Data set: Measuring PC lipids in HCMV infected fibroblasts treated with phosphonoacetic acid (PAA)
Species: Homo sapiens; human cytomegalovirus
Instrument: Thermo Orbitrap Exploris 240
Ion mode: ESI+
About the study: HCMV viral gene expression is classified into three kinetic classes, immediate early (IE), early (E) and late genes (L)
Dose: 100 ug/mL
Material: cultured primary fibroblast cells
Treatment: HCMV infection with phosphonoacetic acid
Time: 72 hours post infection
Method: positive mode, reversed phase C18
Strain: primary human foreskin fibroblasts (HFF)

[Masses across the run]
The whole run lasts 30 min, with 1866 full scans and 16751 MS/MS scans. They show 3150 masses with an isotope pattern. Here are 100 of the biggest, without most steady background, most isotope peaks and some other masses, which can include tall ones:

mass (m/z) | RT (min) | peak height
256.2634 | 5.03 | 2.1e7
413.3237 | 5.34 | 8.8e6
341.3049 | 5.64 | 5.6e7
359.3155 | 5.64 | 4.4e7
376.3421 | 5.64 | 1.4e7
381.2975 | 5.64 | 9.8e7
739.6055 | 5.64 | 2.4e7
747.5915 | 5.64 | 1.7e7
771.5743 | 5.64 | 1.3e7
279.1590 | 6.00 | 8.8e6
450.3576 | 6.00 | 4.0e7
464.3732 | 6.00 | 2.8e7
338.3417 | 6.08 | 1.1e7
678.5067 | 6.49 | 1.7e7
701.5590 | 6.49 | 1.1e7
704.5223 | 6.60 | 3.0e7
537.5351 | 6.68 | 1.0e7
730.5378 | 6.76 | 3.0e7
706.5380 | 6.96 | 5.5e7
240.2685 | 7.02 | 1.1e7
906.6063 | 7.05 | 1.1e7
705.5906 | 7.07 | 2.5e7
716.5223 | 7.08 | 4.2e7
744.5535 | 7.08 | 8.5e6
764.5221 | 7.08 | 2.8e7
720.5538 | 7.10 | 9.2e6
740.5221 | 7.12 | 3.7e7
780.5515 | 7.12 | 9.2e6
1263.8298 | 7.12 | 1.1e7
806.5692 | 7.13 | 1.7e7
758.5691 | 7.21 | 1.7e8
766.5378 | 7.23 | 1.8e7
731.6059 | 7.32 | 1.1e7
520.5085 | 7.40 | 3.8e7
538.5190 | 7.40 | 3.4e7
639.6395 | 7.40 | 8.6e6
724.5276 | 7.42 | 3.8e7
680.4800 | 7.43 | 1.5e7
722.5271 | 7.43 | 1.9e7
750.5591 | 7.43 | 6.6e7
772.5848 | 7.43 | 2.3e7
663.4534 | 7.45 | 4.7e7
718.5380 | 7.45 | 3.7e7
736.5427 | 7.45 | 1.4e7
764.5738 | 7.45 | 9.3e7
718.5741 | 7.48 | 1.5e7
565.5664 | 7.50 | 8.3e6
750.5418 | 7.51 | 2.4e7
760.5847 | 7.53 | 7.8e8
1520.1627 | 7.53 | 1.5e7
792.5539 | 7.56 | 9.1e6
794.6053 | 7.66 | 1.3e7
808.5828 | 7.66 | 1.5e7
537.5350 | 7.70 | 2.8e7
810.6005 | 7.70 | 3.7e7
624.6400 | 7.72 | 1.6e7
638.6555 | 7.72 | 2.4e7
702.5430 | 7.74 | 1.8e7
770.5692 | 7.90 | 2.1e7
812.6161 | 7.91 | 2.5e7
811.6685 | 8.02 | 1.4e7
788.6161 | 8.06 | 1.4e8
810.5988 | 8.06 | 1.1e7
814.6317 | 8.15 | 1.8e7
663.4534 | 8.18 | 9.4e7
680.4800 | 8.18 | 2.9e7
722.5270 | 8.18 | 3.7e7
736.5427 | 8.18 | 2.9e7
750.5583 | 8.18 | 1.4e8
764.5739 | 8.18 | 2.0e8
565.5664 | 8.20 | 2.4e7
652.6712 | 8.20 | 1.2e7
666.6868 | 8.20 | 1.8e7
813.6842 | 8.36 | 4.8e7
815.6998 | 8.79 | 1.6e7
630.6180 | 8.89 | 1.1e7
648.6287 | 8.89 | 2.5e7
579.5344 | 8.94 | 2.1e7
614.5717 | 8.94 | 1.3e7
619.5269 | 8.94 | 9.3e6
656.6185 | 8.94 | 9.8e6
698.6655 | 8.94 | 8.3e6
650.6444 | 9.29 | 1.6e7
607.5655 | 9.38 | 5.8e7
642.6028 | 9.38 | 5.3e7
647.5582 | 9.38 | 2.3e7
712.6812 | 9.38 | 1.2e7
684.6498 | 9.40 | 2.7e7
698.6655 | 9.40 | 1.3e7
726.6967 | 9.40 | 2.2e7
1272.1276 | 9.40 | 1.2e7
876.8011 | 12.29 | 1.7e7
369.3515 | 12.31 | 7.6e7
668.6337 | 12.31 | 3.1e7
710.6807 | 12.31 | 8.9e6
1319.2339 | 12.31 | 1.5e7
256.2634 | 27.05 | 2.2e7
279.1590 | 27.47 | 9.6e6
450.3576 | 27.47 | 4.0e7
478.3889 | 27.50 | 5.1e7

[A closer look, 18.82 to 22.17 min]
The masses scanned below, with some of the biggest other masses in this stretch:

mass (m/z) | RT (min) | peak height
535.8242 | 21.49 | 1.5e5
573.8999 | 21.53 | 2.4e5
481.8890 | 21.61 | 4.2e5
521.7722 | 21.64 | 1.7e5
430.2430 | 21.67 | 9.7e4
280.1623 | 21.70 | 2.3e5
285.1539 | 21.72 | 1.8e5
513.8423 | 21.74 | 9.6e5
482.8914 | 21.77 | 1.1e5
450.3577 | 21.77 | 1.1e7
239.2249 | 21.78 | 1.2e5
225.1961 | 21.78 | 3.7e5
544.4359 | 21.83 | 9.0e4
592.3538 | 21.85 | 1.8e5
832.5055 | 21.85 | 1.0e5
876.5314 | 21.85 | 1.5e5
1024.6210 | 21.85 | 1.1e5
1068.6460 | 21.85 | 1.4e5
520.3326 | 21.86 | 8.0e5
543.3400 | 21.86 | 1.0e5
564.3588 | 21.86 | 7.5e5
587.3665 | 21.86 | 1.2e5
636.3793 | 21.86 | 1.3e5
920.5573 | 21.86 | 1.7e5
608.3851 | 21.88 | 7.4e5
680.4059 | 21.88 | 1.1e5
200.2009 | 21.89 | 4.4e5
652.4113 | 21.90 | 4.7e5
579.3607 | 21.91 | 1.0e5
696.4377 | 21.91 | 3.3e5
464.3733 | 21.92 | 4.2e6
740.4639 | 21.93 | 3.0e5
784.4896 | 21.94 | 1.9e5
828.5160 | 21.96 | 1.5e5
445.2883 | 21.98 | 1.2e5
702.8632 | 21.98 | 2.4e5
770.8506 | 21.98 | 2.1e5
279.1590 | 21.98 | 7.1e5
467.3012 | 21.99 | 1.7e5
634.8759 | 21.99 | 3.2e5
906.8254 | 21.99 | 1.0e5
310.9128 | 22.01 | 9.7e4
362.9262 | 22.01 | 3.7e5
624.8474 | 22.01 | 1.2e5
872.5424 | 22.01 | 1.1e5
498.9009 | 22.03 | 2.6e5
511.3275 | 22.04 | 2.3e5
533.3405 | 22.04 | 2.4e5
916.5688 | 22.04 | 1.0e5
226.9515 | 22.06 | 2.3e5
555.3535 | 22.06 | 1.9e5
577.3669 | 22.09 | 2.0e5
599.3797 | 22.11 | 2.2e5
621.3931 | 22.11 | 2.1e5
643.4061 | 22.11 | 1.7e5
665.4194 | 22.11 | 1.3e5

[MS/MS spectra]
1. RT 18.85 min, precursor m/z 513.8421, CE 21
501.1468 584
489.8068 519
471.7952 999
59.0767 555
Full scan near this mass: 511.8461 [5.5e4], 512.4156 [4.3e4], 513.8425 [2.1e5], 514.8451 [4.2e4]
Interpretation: Likely inorganic or metal-containing ion. A better scan would help confirm this. (p = 0.78)

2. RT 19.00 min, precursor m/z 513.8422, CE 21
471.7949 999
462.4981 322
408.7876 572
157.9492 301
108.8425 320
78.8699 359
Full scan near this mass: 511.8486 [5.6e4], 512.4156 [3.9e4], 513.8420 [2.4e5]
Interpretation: Likely inorganic or metal-containing ion. (p = 0.65)

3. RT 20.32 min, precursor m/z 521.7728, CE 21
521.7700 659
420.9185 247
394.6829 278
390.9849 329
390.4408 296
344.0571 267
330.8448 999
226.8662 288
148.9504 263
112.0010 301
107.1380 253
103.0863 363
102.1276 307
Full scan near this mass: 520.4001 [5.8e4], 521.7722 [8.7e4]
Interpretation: No formula scored well. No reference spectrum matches.

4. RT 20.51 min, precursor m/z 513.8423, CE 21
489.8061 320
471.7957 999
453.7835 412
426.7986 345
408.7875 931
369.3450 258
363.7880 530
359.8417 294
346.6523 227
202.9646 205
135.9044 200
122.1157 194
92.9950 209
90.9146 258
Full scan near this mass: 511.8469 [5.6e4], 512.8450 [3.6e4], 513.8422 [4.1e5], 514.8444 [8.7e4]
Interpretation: Likely inorganic or metal-containing ion. (p = 0.80)

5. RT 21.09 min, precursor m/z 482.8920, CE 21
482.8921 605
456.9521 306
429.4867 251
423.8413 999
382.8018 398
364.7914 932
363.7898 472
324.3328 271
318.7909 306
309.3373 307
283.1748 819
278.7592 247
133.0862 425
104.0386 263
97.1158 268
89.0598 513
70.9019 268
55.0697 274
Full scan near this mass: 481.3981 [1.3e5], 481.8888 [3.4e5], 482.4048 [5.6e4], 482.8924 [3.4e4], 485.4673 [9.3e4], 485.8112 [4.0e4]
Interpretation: No formula scored well. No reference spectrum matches. The spectrum may be mixed.

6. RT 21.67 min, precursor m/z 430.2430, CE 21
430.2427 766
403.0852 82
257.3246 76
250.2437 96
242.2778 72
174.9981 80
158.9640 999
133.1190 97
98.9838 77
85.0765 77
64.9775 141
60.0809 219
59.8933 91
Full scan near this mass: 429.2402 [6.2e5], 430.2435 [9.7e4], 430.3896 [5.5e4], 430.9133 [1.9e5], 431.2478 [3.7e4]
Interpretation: No formula scored well. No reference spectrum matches. The spectrum may be mixed.

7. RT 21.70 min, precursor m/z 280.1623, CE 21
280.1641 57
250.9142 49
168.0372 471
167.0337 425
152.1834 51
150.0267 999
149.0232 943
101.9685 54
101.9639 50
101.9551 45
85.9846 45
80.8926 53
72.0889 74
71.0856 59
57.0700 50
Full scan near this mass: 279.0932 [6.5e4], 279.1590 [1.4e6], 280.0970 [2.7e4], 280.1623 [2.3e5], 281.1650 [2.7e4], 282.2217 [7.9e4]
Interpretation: The ion is C16H23O4+. What was isolated is the M+1 isotope of that ion.

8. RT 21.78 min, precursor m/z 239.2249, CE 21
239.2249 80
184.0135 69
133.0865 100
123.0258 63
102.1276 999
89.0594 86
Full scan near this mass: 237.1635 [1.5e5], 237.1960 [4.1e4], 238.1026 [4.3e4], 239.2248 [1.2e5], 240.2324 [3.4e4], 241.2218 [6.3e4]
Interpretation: No formula scored well. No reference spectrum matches.

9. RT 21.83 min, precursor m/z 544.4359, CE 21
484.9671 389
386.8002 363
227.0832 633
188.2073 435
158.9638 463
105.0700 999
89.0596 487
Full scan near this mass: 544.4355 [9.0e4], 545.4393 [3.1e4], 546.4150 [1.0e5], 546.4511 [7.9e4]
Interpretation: Best ion formula, uncertain: C34H58NO4+.

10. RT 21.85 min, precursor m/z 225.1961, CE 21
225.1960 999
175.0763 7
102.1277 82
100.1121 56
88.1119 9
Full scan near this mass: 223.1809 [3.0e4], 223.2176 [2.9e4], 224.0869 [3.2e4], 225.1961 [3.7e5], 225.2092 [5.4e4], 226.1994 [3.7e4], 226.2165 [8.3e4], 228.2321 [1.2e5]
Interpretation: Best structure, with high confidence: Dicyclohexylurea, O=C(NC1CCCCC1)NC1CCCCC1 (C13H24N2O, [M+H]+). (p = 0.92). Class: Organic carbonic acids and derivatives.
Annotated peaks: 88.1119: C5H14N+ (loss of C8H11NO); 100.1121: C6H14N+ (*NC1CCCCC1); 102.1277: C6H16N+ (loss of C7H9NO); 225.1960: C13H25N2O+ (precursor)
Chance of each structure for C13H24N2O [M+H]+: Dicyclohexylurea, O=C(NC1CCCCC1)NC1CCCCC1 92%; other 8%

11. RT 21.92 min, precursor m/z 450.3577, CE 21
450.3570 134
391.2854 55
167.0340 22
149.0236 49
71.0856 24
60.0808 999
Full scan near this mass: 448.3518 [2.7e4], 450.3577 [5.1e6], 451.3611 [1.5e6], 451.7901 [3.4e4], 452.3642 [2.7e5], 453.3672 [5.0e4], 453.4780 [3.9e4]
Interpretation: The ion is C27H48NO4+. (p = 0.97).
Annotated peaks: 60.0808: C3H10N+; 149.0236: C8H5O3+; 450.3570: C27H48NO4+ (precursor)

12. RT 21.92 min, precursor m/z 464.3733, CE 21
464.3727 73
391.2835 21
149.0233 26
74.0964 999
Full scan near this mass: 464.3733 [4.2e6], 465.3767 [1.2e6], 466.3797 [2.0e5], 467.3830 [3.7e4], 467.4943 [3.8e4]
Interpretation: Best ion formula, uncertain: C28H50NO4+. (p = 0.78).
Annotated peaks: 74.0964: C4H12N+; 464.3727: C28H50NO4+ (precursor)

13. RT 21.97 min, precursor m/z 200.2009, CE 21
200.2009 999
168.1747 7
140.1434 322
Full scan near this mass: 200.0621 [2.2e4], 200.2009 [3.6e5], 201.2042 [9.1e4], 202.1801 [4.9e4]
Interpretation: The ion is C12H26NO+. (p = 1.00).
Annotated peaks: 140.1434: C9H18N+ (loss of C3H8O); 200.2009: C12H26NO+ (precursor)

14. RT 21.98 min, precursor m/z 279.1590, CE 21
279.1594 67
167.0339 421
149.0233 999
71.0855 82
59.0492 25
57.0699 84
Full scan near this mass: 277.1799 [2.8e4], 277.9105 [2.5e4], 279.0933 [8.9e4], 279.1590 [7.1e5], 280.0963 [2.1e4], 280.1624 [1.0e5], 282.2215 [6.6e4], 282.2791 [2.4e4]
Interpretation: The ion is C16H23O4+. (p = 1.00). Class: Benzene and substituted derivatives.
Annotated peaks: 57.0699: C4H9+; 71.0855: C5H11+; 149.0233: C8H5O3+ (loss of C8H18O); 167.0339: C8H7O4+ (loss of C8H16); 279.1594: C16H23O4+ (precursor)

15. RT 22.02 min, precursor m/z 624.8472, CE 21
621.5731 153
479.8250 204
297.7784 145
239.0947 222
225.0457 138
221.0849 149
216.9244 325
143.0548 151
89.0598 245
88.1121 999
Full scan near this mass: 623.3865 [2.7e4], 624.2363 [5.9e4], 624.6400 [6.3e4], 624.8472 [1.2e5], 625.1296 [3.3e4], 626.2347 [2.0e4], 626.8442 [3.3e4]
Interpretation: No formula scored well. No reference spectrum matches. The spectrum may be mixed.

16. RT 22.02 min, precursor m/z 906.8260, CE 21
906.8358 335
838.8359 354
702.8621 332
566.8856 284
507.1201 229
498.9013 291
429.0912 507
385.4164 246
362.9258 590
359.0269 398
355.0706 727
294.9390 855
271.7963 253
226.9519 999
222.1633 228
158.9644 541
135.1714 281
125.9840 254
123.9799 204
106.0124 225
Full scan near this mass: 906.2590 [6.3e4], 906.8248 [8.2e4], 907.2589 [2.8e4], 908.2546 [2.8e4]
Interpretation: Likely salt cluster ion. A better scan would help confirm this. (p = 0.88) The spectrum may be mixed.

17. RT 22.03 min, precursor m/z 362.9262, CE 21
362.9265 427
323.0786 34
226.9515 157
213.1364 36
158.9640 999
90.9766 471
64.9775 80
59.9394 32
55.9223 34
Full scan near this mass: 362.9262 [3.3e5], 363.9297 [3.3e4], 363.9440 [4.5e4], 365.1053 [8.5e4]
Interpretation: Likely salt cluster ion. (p = 0.94)

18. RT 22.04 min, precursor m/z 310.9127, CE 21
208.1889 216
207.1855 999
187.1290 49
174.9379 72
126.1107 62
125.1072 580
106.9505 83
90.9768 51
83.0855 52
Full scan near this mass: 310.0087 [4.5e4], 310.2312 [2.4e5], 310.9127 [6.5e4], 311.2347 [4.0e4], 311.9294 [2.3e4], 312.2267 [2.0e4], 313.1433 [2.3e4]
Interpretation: No formula scored well. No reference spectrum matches. The spectrum may be mixed.

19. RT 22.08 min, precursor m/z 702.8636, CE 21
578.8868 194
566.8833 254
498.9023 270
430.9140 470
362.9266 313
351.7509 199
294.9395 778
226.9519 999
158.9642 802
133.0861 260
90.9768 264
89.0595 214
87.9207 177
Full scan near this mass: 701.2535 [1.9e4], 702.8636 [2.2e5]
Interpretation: Likely salt cluster ion. (p = 0.64)

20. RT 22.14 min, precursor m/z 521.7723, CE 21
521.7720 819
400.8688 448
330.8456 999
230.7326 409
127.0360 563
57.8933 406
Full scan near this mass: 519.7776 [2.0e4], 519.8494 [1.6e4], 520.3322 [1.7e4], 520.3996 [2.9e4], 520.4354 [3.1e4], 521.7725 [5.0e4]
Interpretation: Likely inorganic or metal-containing ion. (p = 0.65)

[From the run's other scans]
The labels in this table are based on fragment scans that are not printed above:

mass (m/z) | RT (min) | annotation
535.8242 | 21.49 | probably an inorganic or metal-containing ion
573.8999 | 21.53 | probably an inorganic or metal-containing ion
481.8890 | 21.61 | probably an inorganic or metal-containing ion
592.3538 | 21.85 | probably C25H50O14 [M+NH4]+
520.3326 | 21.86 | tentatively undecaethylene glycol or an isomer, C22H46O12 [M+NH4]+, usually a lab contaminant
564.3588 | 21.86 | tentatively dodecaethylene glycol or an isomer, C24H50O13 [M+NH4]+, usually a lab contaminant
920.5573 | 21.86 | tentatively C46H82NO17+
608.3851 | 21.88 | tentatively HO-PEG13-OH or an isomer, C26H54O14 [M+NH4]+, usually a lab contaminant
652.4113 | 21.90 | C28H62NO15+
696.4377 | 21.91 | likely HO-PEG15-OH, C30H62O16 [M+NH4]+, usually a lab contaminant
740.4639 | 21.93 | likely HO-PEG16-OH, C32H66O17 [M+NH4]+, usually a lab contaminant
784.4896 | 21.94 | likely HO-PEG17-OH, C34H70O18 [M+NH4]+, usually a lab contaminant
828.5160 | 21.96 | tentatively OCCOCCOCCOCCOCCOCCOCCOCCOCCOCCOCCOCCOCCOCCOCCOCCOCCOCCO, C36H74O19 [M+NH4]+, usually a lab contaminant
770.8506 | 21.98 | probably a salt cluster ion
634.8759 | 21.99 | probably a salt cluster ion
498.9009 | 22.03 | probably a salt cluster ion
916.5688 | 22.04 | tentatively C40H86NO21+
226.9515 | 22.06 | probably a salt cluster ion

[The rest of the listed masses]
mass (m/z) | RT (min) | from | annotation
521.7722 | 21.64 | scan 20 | probably an inorganic or metal-containing ion
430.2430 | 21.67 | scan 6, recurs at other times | unknown (perhaps background, or a peak's tail)
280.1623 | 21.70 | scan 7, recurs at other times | perhaps an isotope peak of C16H23O4+ (perhaps background, or a peak's tail)
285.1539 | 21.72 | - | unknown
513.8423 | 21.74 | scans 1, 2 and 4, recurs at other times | probably an inorganic or metal-containing ion (perhaps background, or a peak's tail)
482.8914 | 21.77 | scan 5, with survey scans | probably an isotope peak of 481.8890
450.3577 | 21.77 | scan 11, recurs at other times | C27H48NO4+ (perhaps background, or a peak's tail)
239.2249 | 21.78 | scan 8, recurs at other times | unknown (perhaps background, or a peak's tail)
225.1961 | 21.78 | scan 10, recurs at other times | Dicyclohexylurea, C13H24N2O [M+H]+, usually a lab contaminant (perhaps background, or a peak's tail)
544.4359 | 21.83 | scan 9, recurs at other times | tentatively C34H58NO4+ (perhaps background, or a peak's tail)
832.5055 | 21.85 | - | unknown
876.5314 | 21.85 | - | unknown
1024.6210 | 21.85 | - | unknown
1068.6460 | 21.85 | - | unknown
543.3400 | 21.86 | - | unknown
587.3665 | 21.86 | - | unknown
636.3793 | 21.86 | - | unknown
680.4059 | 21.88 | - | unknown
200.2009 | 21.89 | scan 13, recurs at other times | C12H26NO+ (perhaps background, or a peak's tail)
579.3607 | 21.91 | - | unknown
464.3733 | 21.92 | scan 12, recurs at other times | tentatively C28H50NO4+ (perhaps background, or a peak's tail)
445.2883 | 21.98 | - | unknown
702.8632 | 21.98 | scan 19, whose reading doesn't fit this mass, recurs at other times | unknown (perhaps background, or a peak's tail)
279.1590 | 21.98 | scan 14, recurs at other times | C16H23O4+ (perhaps background, or a peak's tail)
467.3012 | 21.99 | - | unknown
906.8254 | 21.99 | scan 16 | probably a salt cluster ion
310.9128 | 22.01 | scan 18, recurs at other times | unknown (perhaps background, or a peak's tail)
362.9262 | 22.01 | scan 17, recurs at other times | probably a salt cluster ion (perhaps background, or a peak's tail)
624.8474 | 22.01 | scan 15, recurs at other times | unknown (perhaps background, or a peak's tail)
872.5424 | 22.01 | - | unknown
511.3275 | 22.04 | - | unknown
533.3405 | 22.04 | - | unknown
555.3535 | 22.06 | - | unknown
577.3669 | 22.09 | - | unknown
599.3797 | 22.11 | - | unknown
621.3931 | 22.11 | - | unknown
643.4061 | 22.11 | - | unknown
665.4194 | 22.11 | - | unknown